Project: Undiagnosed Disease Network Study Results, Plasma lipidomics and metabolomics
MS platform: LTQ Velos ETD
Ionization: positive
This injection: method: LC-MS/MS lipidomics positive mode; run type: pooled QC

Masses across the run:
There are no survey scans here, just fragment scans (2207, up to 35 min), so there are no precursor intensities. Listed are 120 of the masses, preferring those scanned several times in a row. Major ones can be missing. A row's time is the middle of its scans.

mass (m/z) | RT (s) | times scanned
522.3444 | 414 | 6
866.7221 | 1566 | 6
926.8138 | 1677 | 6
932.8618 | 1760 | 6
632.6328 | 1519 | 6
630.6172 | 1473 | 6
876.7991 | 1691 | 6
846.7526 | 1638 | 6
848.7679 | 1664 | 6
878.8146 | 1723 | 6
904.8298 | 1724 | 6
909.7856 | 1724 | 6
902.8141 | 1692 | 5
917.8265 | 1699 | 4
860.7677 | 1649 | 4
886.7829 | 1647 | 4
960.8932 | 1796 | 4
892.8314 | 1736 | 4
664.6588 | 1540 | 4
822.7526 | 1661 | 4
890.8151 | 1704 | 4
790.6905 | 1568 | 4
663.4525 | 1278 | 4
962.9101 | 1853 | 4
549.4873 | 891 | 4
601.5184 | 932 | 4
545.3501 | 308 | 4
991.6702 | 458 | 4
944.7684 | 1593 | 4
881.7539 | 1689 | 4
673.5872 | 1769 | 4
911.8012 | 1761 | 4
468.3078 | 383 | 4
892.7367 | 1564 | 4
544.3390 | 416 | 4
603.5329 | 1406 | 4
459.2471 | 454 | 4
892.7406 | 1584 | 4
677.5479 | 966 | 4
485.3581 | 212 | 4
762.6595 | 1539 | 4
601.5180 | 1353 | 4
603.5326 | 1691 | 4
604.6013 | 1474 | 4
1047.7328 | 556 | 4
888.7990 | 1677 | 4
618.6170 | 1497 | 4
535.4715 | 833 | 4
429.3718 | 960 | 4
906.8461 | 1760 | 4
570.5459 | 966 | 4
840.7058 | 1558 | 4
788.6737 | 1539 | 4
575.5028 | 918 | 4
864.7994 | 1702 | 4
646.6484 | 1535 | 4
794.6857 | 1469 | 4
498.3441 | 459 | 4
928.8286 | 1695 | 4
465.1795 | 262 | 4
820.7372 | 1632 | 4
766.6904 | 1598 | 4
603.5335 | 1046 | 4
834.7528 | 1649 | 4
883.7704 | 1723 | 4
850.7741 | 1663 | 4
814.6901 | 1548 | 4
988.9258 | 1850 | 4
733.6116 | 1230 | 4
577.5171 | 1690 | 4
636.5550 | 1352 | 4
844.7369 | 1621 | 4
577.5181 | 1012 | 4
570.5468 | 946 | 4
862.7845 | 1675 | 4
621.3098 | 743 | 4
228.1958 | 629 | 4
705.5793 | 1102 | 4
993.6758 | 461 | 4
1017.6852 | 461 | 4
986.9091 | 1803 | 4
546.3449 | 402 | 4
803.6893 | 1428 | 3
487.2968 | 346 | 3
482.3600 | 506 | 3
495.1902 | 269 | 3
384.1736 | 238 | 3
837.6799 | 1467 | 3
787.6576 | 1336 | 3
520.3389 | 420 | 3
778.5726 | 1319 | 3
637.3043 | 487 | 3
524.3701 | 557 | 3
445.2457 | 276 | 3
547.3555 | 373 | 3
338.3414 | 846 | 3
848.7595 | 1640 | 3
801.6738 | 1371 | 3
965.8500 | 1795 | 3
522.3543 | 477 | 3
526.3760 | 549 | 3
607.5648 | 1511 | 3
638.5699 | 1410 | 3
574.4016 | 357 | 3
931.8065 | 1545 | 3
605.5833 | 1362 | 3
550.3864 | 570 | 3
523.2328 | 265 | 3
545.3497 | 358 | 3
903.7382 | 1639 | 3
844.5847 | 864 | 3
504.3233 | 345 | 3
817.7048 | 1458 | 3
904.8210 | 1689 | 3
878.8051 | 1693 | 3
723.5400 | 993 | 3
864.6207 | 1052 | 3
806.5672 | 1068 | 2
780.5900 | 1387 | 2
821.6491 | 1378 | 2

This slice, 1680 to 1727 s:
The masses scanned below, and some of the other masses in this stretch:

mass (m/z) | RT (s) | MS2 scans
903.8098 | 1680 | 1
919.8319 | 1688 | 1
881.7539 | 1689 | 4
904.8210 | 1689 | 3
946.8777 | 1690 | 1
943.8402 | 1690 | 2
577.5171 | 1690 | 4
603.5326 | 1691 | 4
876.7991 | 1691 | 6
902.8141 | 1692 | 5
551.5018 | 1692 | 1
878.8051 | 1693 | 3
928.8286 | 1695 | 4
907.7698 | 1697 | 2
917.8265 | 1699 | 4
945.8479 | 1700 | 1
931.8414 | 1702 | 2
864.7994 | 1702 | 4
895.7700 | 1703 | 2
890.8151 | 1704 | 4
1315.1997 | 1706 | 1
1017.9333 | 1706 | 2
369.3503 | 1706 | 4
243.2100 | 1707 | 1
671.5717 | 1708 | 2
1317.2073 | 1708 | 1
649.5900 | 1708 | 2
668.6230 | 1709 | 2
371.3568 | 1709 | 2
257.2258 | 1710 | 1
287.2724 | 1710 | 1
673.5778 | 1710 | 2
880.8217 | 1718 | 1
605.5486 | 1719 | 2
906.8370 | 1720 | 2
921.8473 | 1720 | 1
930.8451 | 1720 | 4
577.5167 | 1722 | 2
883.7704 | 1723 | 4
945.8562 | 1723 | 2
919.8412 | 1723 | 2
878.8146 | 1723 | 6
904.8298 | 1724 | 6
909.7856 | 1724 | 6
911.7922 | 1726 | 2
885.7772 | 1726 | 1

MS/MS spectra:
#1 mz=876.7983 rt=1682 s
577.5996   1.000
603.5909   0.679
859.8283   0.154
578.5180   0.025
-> Ion formula probably C55H106NO6+. A better scan would help confirm this.

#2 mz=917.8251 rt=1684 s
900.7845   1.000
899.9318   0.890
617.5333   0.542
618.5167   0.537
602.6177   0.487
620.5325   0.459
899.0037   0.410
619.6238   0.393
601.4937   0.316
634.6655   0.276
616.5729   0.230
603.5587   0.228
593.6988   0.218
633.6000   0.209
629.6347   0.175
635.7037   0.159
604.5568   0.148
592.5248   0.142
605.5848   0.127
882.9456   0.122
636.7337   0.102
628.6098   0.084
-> Ion formula probably C57H109N2O6+. Another ion of the same compound would help confirm this.

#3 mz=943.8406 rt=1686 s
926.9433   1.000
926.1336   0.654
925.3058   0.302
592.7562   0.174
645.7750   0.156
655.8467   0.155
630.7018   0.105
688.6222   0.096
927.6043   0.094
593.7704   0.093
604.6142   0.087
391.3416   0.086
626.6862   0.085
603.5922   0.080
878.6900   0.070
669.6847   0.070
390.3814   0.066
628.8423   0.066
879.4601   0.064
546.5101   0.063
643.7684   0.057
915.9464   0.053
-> Ion formula probably C59H111N2O6+. Another ion of the same compound would help confirm this. Some main peaks are unassigned, so the spectrum may be mixed.

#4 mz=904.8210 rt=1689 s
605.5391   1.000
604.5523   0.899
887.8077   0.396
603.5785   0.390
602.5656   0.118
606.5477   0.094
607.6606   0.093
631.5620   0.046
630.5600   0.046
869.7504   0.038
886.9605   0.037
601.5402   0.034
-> Ion formula probably C57H108NO6+. What was isolated is the M+2 isotope of that ion.

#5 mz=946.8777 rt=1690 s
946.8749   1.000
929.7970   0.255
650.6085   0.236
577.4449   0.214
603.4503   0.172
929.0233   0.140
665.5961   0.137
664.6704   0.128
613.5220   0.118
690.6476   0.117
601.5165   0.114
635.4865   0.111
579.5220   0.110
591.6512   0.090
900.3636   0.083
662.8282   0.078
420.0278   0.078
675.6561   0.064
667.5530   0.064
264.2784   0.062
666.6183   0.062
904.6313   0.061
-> Ion formula probably C60H116NO6+.

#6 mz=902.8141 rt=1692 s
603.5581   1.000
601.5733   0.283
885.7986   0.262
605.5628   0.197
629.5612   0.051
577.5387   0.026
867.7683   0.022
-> Ion formula probably C57H108NO6+.
Peak formulas, by exact mass:
  603.5581 C39H73NO3+•

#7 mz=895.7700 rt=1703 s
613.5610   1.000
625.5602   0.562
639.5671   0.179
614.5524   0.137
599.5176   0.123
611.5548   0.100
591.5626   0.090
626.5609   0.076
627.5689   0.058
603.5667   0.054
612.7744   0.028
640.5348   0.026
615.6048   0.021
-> Composition C56H104NaO6+; not identified further. A better scan would help confirm this.

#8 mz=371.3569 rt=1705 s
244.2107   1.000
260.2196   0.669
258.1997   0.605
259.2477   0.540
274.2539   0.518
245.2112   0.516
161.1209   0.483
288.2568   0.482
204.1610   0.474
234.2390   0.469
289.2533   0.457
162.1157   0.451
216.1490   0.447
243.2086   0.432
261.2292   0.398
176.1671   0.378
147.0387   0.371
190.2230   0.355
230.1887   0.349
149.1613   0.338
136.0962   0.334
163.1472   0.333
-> By mass alone: 136.0962 C5H14NO3+.

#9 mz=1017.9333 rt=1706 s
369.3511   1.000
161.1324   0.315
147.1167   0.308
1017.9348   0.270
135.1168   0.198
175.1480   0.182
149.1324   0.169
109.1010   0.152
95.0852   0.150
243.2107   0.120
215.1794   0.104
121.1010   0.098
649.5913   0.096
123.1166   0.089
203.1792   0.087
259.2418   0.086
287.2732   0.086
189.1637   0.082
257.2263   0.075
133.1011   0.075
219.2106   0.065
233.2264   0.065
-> By mass alone: 161.1324 C12H17+, 149.1324 C11H17+, 147.1167 C11H15+, 135.1168 C10H15+, 133.1011 C10H13+, 123.1166 C9H15+, 121.1010 C9H13+, 109.1010 C8H13+, 95.0852 C7H11+.

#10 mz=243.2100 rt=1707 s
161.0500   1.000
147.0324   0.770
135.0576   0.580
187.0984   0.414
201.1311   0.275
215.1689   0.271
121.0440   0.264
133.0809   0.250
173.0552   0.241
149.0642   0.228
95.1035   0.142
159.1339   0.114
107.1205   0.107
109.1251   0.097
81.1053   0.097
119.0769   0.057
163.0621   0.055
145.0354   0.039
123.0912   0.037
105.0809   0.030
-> Composition C18H27+; not identified further. A better scan would help confirm this. Some main peaks are unassigned, so the spectrum may be mixed.

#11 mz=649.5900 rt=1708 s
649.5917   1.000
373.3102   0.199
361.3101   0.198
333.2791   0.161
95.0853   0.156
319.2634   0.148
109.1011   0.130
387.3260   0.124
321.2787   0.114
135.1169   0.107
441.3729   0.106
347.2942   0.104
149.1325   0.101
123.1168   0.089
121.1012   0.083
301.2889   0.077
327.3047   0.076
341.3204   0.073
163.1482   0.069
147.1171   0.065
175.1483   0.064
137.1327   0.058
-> Ion formula probably C45H77O2+.
Peak formulas, by exact mass:
  649.5917 C45H77O2+ precursor
  441.3729 C30H49O2+
  387.3260 C26H43O2+
  373.3102 C25H41O2+
  361.3101 C24H41O2+
  347.2942 C23H39O2+
  341.3204 C25H41+
  333.2791 C22H37O2+
  327.3047 C24H39+
  321.2787 C21H37O2+
  319.2634 C21H35O2+
  301.2889 C22H37+
  175.1483 C13H19+
  163.1482 C12H19+
  149.1325 C11H17+
  147.1171 C11H15+
  137.1327 C10H17+
  135.1169 C10H15+
  123.1168 C9H15+
  121.1012 C9H13+
  109.1011 C8H13+
  95.0853 C7H11+

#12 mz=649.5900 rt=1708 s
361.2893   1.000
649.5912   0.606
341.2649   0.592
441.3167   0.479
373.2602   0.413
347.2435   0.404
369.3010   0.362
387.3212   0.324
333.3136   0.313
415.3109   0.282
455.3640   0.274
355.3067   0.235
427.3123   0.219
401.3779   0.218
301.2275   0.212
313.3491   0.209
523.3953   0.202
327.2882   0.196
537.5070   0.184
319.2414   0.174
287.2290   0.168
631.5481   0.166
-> Ion formula probably C45H77O2+. A better scan would help confirm this. Some main peaks are unassigned, so the spectrum may be mixed.

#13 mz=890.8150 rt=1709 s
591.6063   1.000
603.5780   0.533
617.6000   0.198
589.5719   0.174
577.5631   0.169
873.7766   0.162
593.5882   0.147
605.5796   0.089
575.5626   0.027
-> Ion formula probably C56H108NO6+.

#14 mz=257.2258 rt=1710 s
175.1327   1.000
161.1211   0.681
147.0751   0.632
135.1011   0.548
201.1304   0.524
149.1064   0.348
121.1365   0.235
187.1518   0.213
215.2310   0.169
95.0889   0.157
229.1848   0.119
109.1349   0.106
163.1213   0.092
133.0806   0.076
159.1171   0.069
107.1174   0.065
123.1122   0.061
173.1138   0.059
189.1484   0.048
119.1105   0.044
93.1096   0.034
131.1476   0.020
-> Composition C19H29+; not identified further. A better scan would help confirm this. Some main peaks are unassigned, so the spectrum may be mixed.

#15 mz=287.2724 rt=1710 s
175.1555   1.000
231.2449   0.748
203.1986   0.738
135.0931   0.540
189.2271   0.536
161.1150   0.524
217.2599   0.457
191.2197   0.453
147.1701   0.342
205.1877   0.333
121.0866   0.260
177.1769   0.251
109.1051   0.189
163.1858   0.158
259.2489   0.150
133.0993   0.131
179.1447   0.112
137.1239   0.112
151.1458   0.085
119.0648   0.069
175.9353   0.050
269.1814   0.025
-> Composition C21H35+; not identified further. A better scan would help confirm this. Some main peaks are unassigned, so the spectrum may be mixed.

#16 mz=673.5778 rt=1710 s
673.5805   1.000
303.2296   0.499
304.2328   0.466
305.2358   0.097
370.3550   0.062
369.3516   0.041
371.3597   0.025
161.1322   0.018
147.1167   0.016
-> Ion formula probably C45H76NaO2+. What was isolated is the M+2 isotope of that ion.

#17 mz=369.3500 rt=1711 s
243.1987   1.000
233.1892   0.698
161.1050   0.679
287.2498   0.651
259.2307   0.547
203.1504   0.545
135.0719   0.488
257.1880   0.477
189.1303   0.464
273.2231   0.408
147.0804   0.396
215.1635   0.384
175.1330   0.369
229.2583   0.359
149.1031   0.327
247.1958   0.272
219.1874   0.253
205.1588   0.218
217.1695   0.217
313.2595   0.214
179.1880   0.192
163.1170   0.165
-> Composition C27H45+; not identified further. A better scan would help confirm this. Some main peaks are unassigned, so the spectrum may be mixed.

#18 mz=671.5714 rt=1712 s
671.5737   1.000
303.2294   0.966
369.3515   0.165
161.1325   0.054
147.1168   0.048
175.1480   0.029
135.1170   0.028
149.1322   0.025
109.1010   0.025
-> Tentatively the lipid CE 18:2 (C45H76O2, [M+Na]+).
Peak formulas, by exact mass:
  671.5737 C45H76NaO2+ precursor
  369.3515 C27H45+
  303.2294 C18H32NaO2+
  161.1325 C12H17+
  147.1168 C11H15+

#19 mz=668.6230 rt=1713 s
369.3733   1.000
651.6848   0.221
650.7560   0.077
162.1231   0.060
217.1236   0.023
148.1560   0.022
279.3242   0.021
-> Tentatively the lipid CE 18:2 (C45H76O2, [M+NH4]+). What was isolated is the M+2 isotope of that ion.

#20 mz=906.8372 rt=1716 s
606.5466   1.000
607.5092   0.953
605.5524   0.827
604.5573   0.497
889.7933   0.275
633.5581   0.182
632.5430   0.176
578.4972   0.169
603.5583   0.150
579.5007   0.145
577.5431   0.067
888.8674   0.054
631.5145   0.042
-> Composition C57H110NO6+; not identified further. What was isolated is the M+2 isotope of that ion.

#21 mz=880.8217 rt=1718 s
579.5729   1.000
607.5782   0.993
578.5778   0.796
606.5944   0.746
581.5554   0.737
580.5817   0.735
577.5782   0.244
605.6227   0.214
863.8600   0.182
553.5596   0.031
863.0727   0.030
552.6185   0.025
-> Composition C55H108NO6+; not identified further. What was isolated is the M+2 isotope of that ion.

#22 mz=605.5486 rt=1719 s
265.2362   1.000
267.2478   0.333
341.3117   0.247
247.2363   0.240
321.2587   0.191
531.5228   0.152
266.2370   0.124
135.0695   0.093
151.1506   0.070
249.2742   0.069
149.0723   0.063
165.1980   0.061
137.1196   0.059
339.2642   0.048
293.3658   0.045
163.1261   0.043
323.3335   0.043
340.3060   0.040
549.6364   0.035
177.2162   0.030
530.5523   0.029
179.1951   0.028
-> Ion formula probably C39H73O4+.

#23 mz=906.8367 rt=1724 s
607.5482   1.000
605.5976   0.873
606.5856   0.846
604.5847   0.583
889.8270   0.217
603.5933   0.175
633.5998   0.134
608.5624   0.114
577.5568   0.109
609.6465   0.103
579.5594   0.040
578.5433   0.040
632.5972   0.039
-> Ion formula probably C57H110NO6+. What was isolated is the M+2 isotope of that ion.

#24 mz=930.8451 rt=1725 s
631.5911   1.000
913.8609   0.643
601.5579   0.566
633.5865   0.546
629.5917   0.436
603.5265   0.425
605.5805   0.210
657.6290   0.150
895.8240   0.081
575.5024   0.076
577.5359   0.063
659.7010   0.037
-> Composition C59H112NO6+; not identified further.

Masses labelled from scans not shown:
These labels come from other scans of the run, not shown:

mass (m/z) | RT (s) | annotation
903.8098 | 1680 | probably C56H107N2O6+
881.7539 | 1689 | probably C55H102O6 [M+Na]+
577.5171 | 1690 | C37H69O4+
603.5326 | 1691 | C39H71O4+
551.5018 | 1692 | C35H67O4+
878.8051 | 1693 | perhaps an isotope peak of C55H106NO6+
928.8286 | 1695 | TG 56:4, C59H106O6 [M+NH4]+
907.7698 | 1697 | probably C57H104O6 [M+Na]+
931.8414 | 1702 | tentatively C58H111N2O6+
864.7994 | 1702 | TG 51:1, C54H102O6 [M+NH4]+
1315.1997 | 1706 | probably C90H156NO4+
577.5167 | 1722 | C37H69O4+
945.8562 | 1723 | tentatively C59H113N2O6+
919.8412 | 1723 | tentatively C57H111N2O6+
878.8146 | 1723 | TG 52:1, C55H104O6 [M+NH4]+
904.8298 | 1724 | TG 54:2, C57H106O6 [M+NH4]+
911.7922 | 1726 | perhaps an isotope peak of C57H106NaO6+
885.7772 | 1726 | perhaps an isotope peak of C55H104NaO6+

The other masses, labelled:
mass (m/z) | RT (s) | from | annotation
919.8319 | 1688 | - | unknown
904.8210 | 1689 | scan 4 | perhaps an isotope peak of C57H108NO6+
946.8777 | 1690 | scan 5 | tentatively C60H116NO6+
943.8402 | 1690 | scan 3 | tentatively C59H111N2O6+ (the spectrum may be mixed)
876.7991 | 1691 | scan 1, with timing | probably [M+NH4]+ of the molecule that gives 881.7539 (C55H102O6)
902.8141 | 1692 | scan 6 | tentatively C57H108NO6+
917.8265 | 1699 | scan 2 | tentatively C57H109N2O6+
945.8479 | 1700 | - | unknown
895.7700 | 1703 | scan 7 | probably C56H104NaO6+
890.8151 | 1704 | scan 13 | tentatively C56H108NO6+
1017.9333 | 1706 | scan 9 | unknown
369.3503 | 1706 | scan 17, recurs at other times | probably C27H45+ (the spectrum may be mixed) (perhaps background, or a peak's tail)
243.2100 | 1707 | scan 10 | probably C18H27+ (the spectrum may be mixed)
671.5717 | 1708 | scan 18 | tentatively CE 18:2, C45H76O2 [M+Na]+
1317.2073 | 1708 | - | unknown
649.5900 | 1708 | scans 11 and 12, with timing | probably [M+H]+ of the molecule that gives 671.5717 (tentatively CE 18:2)
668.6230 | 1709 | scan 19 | perhaps an isotope peak of C45H80NO2+
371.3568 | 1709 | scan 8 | unknown
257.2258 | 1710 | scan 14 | probably C19H29+ (the spectrum may be mixed)
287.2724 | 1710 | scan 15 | probably C21H35+ (the spectrum may be mixed)
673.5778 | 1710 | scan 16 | perhaps an isotope peak of C45H76NaO2+
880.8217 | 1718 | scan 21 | perhaps an isotope peak of C55H108NO6+
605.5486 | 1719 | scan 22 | tentatively C39H73O4+
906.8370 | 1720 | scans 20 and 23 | perhaps an isotope peak of C57H110NO6+
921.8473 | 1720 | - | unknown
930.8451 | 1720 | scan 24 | probably C59H112NO6+
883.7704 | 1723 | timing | probably [M+Na]+ of the molecule that gives 878.8146 (TG 52:1)
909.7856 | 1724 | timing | probably [M+Na]+ of the molecule that gives 904.8298 (TG 54:2)

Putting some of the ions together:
- At 1689 s, 2 masses probably come from one molecule, C55H102O6: 881.7539 [M+Na]+ and 876.7991 [M+NH4]+.
- At 1708 s, 2 masses probably come from one molecule, tentatively CE 18:2 (C45H76O2): 671.5717 [M+Na]+ and 649.5900 [M+H]+.
- At 1723 s, 2 masses probably come from one molecule, TG 52:1 (C55H104O6): 878.8146 [M+NH4]+ and 883.7704 [M+Na]+.
- At 1724 s, 2 masses probably come from one molecule, TG 54:2 (C57H106O6): 904.8298 [M+NH4]+ and 909.7856 [M+Na]+.